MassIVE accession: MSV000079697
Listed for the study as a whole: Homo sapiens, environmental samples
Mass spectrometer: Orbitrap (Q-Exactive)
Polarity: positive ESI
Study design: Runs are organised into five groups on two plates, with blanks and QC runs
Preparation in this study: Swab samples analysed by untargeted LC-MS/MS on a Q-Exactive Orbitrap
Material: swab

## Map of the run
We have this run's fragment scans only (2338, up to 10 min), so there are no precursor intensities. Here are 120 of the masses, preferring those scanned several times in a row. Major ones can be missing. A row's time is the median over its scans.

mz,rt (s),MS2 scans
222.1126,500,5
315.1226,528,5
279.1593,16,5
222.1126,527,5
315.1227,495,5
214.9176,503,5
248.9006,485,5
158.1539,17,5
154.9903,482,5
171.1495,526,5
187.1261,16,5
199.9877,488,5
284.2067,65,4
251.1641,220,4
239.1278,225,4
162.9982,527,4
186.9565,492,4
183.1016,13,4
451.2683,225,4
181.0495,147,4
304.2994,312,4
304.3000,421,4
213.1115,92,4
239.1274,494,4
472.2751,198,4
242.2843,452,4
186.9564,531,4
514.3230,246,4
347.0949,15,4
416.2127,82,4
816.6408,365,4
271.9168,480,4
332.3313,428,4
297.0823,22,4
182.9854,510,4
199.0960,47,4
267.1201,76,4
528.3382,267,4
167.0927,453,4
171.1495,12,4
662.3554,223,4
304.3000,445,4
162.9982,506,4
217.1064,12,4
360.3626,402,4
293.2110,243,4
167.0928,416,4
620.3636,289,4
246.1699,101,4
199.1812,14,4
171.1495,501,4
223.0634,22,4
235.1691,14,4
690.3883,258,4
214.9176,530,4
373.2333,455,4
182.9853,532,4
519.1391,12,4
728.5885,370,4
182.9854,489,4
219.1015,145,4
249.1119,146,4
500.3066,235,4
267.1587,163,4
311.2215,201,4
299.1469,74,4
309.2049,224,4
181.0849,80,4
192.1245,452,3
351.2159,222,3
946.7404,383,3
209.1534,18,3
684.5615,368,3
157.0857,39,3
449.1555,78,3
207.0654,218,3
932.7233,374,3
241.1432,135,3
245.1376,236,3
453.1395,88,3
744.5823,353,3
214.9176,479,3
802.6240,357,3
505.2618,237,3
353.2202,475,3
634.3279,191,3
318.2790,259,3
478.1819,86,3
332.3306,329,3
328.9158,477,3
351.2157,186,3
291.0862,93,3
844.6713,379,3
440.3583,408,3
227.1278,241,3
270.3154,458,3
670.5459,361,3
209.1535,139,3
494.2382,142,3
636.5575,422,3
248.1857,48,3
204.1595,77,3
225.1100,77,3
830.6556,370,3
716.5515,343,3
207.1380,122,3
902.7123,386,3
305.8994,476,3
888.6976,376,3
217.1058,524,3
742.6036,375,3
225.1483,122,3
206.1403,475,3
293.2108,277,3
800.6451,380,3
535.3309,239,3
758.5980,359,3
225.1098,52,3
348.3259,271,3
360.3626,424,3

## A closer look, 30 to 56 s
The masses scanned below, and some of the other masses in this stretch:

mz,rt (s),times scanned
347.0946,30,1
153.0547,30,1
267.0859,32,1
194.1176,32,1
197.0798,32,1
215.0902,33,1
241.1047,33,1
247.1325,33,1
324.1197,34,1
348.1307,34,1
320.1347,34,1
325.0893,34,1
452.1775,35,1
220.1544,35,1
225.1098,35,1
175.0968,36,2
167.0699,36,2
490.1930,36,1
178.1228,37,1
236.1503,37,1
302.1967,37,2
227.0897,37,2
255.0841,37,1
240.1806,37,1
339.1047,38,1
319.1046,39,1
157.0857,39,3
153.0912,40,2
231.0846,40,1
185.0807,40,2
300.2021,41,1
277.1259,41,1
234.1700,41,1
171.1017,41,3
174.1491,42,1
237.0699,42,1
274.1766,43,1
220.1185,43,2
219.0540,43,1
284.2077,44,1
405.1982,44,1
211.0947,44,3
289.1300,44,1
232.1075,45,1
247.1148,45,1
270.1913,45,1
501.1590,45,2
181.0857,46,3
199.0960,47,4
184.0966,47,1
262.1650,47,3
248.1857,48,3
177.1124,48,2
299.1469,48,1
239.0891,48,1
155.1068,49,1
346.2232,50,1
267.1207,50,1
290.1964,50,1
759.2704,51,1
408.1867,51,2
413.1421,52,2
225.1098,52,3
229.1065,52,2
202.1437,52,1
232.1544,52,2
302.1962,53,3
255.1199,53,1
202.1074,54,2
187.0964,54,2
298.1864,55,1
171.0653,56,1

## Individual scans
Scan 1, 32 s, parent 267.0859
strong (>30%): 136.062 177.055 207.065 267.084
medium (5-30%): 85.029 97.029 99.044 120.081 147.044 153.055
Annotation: Precursor loses C2H4O2 to 207.065. Fragments with one fitting formula: 136.062 C5H6N5+, 120.081 C8H10N+, 99.044 C5H7O2+, 97.029 C5H5O2+, 85.029 C4H5O2+. Possible markers: 136.062 (protonated adenine), 120.081 (phenylalanine immonium).

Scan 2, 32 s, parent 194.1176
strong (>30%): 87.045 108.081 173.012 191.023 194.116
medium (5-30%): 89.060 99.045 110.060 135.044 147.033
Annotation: Ion formula C11H16NO2+; adduct and structure open. A better scan would help confirm this.
Peak formulas, by exact mass: 194.116 precursor | 135.044 C8H7O2+ (C3H9N lost) | 110.060 C6H8NO+ (C5H8O lost) | 108.081 C7H10N+ (C4H6O2 lost) | 99.045 C5H7O2+ (C6H9N lost) | 87.045 C4H7O2+

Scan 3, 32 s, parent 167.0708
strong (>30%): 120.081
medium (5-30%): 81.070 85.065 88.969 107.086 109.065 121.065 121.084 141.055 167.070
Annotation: Precursor loses CH2O2 to 121.065. Fragments with one fitting formula: 121.065 C8H9O+, 109.065 C7H9O+, 107.086 C8H11+, 85.065 C5H9O+, 81.070 C6H9+.

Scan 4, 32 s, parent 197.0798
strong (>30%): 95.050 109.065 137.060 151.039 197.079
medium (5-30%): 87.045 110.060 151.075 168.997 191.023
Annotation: Precursor loses CH2O2 to 151.075, C2H6O to 151.039, C2H4O2 to 137.060. Fragments with one fitting formula: 109.065 C7H9O+, 95.050 C6H7O+, 87.045 C4H7O2+.

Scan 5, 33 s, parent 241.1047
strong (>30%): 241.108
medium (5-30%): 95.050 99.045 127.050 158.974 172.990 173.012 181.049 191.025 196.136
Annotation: Fragments with one fitting formula: 99.045 C5H7O2+.

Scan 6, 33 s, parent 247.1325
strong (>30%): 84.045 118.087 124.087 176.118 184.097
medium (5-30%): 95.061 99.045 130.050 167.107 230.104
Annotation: Fragments with one fitting formula: 124.087 C6H10N3+, 99.045 C5H7O2+, 95.061 C5H7N2+, 84.045 C4H6NO+. Possible markers: 84.045 (glutamate or glutamine fragment).

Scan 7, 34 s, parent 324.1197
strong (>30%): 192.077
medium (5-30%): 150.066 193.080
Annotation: Ranked ion formulas (unconfirmed): C14H18N3O6+, score 0.16. Precursor loses C5H8O4 to 192.077.

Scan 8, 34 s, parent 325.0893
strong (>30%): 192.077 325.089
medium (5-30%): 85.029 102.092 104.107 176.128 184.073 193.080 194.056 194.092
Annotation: Tentative composition C13H18NaO8+.
Peak formulas, by exact mass: 325.089 precursor | 85.029 C4H5O2+

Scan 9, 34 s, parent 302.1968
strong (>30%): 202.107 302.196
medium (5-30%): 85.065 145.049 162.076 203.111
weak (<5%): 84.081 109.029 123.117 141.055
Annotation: [M+H]+ of C15H27NO5, probably CC1(C)CC(O)CC(C)(C)N1CCOC(=O)CCC(=O)O.
Structure candidates for C15H27NO5 [M+H]+, most likely first: CC1(C)CC(O)CC(C)(C)N1CCOC(=O)CCC(=O)O (0.71) | something else (0.29)
Peak formulas, by exact mass: 302.196 precursor | 202.107 C9H16NO4+ | 162.076 C6H12NO4+ | 145.049 C6H9O4+ from *CCOC(=O)CCC(=O)O | 141.055 C7H9O3+ | 123.117 C9H15+ | 109.029 C6H5O2+ | 85.065 C5H9O+ | 84.081 C5H10N+ tetrahydropyridinium (piperidine type)

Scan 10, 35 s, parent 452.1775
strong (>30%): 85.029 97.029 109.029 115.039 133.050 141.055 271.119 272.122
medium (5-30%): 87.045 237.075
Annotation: Tentatively COc1cc(OC2OC(COC3OCC(O)(CO)C3O)C(O)C(O)C2O)ccc1O or a related isomer (C18H26O12, [M+NH4]+).
Peak formulas, by exact mass: 271.119 C13H19O6+ | 237.075 C12H13O5+ | 141.055 C7H9O3+ | 133.050 C5H9O4+ | 115.039 C5H7O3+ | 109.029 C6H5O2+ | 97.029 C5H5O2+ | 87.045 C4H7O2+ | 85.029 C4H5O2+

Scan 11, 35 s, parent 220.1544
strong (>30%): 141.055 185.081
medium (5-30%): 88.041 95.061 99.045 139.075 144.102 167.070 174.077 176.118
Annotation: Tentative composition C10H22NO4+. A better scan would help confirm this. Some main peaks are unassigned, so the spectrum may be mixed.

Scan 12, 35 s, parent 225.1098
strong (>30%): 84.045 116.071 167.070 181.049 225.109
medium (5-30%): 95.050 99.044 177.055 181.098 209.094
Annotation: Tentative composition C10H18NaO4+. A better scan would help confirm this. Some main peaks are unassigned, so the spectrum may be mixed.

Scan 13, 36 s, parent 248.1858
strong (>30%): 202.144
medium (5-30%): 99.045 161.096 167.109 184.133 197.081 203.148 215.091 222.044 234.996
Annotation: Tentative composition C12H26NO4+. A better scan would help confirm this.

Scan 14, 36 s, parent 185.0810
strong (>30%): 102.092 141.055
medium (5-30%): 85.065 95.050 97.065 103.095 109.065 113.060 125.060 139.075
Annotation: C9H13O4+; most likely C9H12O4 as [M+H]+. No structure assigned. Some main peaks are unassigned, so the spectrum may be mixed.

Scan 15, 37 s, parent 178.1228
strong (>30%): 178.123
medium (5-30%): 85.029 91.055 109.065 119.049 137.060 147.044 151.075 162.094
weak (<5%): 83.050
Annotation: Ion formula C11H16NO+; adduct and structure open.

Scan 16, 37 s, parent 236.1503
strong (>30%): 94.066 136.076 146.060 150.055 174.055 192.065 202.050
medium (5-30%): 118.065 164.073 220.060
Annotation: Tentative composition C10H22NO5+. A better scan would help confirm this. Some main peaks are unassigned, so the spectrum may be mixed.

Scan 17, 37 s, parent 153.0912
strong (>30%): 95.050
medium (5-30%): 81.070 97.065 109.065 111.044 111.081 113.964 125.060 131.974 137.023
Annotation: C9H13O2+; most likely C9H12O2 as [M+H]+. No structure assigned.
Peak formulas, by exact mass: 125.060 C7H9O2+ (C2H4 lost) | 111.081 C7H11O+ (C2H2O lost) | 111.044 C6H7O2+ (C3H6 lost) | 109.065 C7H9O+ (C2H4O lost) | 97.065 C6H9O+ (C3H4O lost) | 95.050 C6H7O+ (C3H6O lost) | 81.070 C6H9+ (C3H4O2 lost)

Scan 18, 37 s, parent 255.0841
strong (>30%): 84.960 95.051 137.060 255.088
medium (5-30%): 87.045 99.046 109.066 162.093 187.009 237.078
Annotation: Fragments with one fitting formula: 87.045 C4H7O2+.

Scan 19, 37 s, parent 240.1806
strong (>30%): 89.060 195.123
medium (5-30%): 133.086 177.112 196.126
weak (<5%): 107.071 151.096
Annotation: [M+NH4]+ of C10H22O5, probably 3,6,9,12-Tetraoxatetradecan-1-ol, CCOCCOCCOCCOCCO.
Structure candidates for C10H22O5 [M+NH4]+, most likely first: 3,6,9,12-Tetraoxatetradecan-1-ol, CCOCCOCCOCCOCCO (0.73) | something else (0.27)
Peak formulas, by exact mass: 195.123 C8H19O5+ (C2H7N lost) | 177.112 C8H17O4+ | 151.096 C6H15O4+ from *OCCOCCOCCO | 107.071 C4H11O3+ from *OCCOCCO | 89.060 C4H9O2+

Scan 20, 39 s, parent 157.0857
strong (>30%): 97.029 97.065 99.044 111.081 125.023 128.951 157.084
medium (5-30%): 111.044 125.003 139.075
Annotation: C8H13O3+; most likely C8H12O3 as [M+H]+. No structure assigned. A better scan would help confirm this.
Peak formulas, by exact mass: 139.075 C8H11O2+ (H2O lost) | 111.081 C7H11O+ (CH2O2 lost) | 111.044 C6H7O2+ (C2H6O lost) | 99.044 C5H7O2+ (C3H6O lost) | 97.065 C6H9O+ (C2H4O2 lost) | 97.029 C5H5O2+ (C3H8O lost)

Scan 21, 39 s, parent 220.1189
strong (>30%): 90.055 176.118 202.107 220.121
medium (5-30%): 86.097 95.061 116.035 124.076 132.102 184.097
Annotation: [M+H]+ of C9H17NO5; best candidate, uncertain: pantothenic acid, CC(C)(CO)C(O)C(=O)NCCC(=O)O.
Structure candidates for C9H17NO5 [M+H]+, most likely first: pantothenic acid, CC(C)(CO)C(O)C(=O)NCCC(=O)O (0.53) | 3-[(3,5-dihydroxy-3-methylpentanoyl)amino]propanoic acid, CC(O)(CCO)CC(=O)NCCC(=O)O (0.09) | 3-[(2,4-dihydroxy-4-methylpentanoyl)amino]propanoic acid, CC(C)(O)CC(O)C(=O)NCCC(=O)O (0.06) | something else (0.32)
Peak formulas, by exact mass: 220.121 precursor | 202.107 C9H16NO4+ (H2O lost) | 184.097 C9H14NO3+ (2 H2O lost) | 132.102 C6H14NO2+ (C3H4O3 lost) | 124.076 C7H10NO+ | 116.035 C4H6NO3+ | 90.055 C3H8NO2+ | 86.097 C5H12N+

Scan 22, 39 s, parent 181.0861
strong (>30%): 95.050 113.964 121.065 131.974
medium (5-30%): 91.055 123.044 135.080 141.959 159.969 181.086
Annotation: Tentative composition C10H13O3+.
Peak formulas, by exact mass: 181.086 precursor | 135.080 C9H11O+ (CH2O2 lost) | 123.044 C7H7O2+ (C3H6O lost) | 121.065 C8H9O+ (C2H4O2 lost) | 95.050 C6H7O+ (C4H6O2 lost) | 91.055 C7H7+ (C3H6O3 lost)

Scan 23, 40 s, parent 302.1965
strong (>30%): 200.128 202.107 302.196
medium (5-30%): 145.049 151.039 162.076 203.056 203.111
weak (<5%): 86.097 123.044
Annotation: [M+H]+ of C15H27NO5; best candidate, uncertain: CC1(C)CC(OC(=O)CCC(=O)O)CC(C)(C)N1CCO. A better scan would help confirm this.
Structure candidates for C15H27NO5 [M+H]+, most likely first: CC1(C)CC(OC(=O)CCC(=O)O)CC(C)(C)N1CCO (0.65) | something else (0.35)
Peak formulas, by exact mass: 302.196 precursor | 202.107 C9H16NO4+ | 200.128 C10H18NO3+ | 162.076 C6H12NO4+ | 151.039 C8H7O3+ | 145.049 C6H9O4+ | 123.044 C7H7O2+ | 86.097 C5H12N+

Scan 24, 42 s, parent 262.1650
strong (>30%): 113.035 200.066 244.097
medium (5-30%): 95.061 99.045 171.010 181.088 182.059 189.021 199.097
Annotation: Tentative composition C12H24NO5+. A better scan would help confirm this. Some main peaks are unassigned, so the spectrum may be mixed.

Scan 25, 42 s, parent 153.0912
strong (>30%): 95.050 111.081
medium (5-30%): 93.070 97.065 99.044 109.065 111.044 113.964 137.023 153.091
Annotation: C9H13O2+; most likely C9H12O2 as [M+H]+. No structure assigned.
Peak formulas, by exact mass: 153.091 precursor | 111.081 C7H11O+ (C2H2O lost) | 111.044 C6H7O2+ (C3H6 lost) | 109.065 C7H9O+ (C2H4O lost) | 99.044 C5H7O2+ (C4H6 lost) | 97.065 C6H9O+ (C3H4O lost) | 95.050 C6H7O+ (C3H6O lost) | 93.070 C7H9+ (C2H4O2 lost)

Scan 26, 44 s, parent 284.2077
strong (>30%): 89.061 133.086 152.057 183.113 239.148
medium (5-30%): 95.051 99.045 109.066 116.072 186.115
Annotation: Ion formula C12H30NO6+; adduct and structure open. A better scan would help confirm this.

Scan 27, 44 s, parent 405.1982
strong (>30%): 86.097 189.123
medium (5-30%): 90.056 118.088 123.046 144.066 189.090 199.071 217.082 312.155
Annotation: C16H29N4O8+; most likely C16H28N4O8 as [M+H]+. No structure assigned.
Structure candidates for C16H28N4O8 [M+H]+, most likely first: CC(C)CC(NC(=O)C(NC(=O)C(N)CC(=O)O)C(C)O)C(=O)NCC(=O)O (in silico) (0.14) | CCC(C)C(NC(=O)C(NC(=O)C(N)CC(=O)O)C(C)O)C(=O)NCC(=O)O (in silico) (0.04) | something else (0.82)
Peak formulas, by exact mass: 312.155 C14H22N3O5+ (C2H7NO3 lost) | 217.082 C8H13N2O5+ | 199.071 C8H11N2O4+ | 189.123 C8H17N2O3+ | 189.090 C10H11N3O+• | 144.066 C6H10NO3+ | 86.097 C5H12N+

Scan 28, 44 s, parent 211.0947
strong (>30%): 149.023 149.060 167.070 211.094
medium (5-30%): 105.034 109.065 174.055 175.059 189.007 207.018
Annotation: Tentative composition C9H16NaO4+. A better scan would help confirm this.

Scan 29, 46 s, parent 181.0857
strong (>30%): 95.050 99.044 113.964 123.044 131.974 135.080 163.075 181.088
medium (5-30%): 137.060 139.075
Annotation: Tentative composition C10H13O3+.
Peak formulas, by exact mass: 181.088 precursor | 163.075 C10H11O2+ (H2O lost) | 139.075 C8H11O2+ (C2H2O lost) | 137.060 C8H9O2+ (C2H4O lost) | 135.080 C9H11O+ (CH2O2 lost) | 123.044 C7H7O2+ (C3H6O lost) | 99.044 C5H7O2+ (C5H6O lost) | 95.050 C6H7O+ (C4H6O2 lost)

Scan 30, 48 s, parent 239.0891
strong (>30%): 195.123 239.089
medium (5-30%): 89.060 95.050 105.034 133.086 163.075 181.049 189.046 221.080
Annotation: C10H16NaO5+; most likely C10H16O5 as [M+Na]+. No structure assigned. A better scan would help confirm this.
Peak formulas, by exact mass: 239.089 precursor | 221.080 C10H14NaO4+ (H2O lost) | 163.075 C10H11O2+ | 105.034 C7H5O+ | 95.050 C6H7O+ | 89.060 C4H9O2+

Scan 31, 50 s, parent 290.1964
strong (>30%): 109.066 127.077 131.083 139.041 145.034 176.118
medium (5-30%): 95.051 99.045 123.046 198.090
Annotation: Tentative composition C14H28NO5+. This spectrum alone may not be enough to confirm it.

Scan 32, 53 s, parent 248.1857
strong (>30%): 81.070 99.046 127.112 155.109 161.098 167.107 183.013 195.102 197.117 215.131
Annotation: C12H26NO4+; most likely C12H22O4 as [M+NH4]+. No structure assigned. Some main peaks are unassigned, so the spectrum may be mixed.

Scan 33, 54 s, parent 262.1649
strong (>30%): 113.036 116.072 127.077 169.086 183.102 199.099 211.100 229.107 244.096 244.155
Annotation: Tentative composition C12H24NO5+. Some main peaks are unassigned, so the spectrum may be mixed.

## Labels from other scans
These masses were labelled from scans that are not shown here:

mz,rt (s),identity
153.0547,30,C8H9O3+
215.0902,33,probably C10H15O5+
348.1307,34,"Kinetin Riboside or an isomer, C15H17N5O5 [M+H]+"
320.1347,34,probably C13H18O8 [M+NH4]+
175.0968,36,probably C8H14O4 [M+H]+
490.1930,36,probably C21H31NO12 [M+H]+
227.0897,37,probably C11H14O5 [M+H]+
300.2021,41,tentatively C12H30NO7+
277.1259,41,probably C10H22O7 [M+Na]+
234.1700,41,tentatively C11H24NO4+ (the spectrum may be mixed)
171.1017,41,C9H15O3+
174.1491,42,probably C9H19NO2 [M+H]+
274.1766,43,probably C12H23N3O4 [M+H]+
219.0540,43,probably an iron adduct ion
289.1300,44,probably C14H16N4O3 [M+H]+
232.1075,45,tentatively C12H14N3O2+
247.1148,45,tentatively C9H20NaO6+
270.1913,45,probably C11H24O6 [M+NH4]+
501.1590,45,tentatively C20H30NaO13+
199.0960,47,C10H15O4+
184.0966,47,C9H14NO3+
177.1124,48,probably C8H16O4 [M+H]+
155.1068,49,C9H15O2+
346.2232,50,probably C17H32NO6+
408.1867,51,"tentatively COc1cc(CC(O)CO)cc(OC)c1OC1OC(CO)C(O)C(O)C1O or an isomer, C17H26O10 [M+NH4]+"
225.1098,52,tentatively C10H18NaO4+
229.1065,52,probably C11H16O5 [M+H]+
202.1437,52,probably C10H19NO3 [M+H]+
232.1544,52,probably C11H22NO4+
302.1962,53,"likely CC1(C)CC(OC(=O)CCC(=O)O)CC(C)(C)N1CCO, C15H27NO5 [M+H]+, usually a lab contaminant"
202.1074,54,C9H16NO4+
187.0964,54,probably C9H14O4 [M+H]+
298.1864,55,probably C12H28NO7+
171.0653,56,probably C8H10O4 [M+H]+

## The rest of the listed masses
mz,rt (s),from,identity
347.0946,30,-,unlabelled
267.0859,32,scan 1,unlabelled
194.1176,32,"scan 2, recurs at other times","probably C11H16NO2+ (perhaps background, or a peak's tail)"
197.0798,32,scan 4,unlabelled
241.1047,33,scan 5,unlabelled
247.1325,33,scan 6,unlabelled
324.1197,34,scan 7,unlabelled
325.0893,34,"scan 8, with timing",probably [M+Na]+ of the molecule that gives 320.1347 (C13H18O8)
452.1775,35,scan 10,"tentatively COc1cc(OC2OC(COC3OCC(O)(CO)C3O)C(O)C(O)C2O)ccc1O or an isomer, C18H26O12 [M+NH4]+"
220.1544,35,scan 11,tentatively C10H22NO4+ (the spectrum may be mixed)
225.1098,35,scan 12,tentatively C10H18NaO4+ (the spectrum may be mixed)
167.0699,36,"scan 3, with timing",probably [M+H-H2O]+ of the molecule that gives 185.0807 (C9H12O4)
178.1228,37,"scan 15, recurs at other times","probably C11H16NO+ (perhaps background, or a peak's tail)"
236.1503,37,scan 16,tentatively C10H22NO5+ (the spectrum may be mixed)
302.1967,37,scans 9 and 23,"likely CC1(C)CC(O)CC(C)(C)N1CCOC(=O)CCC(=O)O, C15H27NO5 [M+H]+, usually a lab contaminant"
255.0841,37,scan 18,unlabelled
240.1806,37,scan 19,"likely 3,6,9,12-Tetraoxatetradecan-1-ol, C10H22O5 [M+NH4]+, usually a lab contaminant"
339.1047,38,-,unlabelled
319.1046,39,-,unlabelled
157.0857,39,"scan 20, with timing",probably [M+H-H2O]+ of the molecule that gives 175.0968 (C8H14O4)
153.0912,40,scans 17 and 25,probably C9H12O2 [M+H]+
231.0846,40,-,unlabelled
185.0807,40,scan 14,probably C9H12O4 [M+H]+ (the spectrum may be mixed)
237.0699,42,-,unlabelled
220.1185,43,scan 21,"tentatively pantothenic acid, C9H17NO5 [M+H]+"
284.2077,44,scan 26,probably C12H30NO6+
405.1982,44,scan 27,probably C16H28N4O8 [M+H]+
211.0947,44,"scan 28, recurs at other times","tentatively C9H16NaO4+ (perhaps background, or a peak's tail)"
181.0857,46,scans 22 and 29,tentatively C10H13O3+
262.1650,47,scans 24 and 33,tentatively C12H24NO5+ (the spectrum may be mixed)
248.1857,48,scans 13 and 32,probably C12H22O4 [M+NH4]+ (the spectrum may be mixed)
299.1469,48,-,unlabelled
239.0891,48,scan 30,probably C10H16O5 [M+Na]+
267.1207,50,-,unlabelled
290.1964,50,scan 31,tentatively C14H28NO5+
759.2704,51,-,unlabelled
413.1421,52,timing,probably [M+Na]+ of the molecule that gives 408.1867 (tentatively COc1cc(CC(O)CO)cc(OC)c1OC1OC(CO)C(O)C(O)C1O or an isomer)
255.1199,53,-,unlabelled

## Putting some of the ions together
- At 34 s, 2 masses probably come from one molecule, C13H18O8: 320.1347 [M+NH4]+ and 325.0893 [M+Na]+.
- At 36 s, 2 masses probably come from one molecule, C8H14O4: 175.0968 [M+H]+ and 157.0857 [M+H-H2O]+.
- At 40 s, 2 masses probably come from one molecule, C9H12O4: 185.0807 [M+H]+ and 167.0699 [M+H-H2O]+.
- At 51 s, 2 masses probably come from one molecule, tentatively COc1cc(CC(O)CO)cc(OC)c1OC1OC(CO)C(O)C(O)C1O or an isomer (C17H26O10): 408.1867 [M+NH4]+ and 413.1421 [M+Na]+.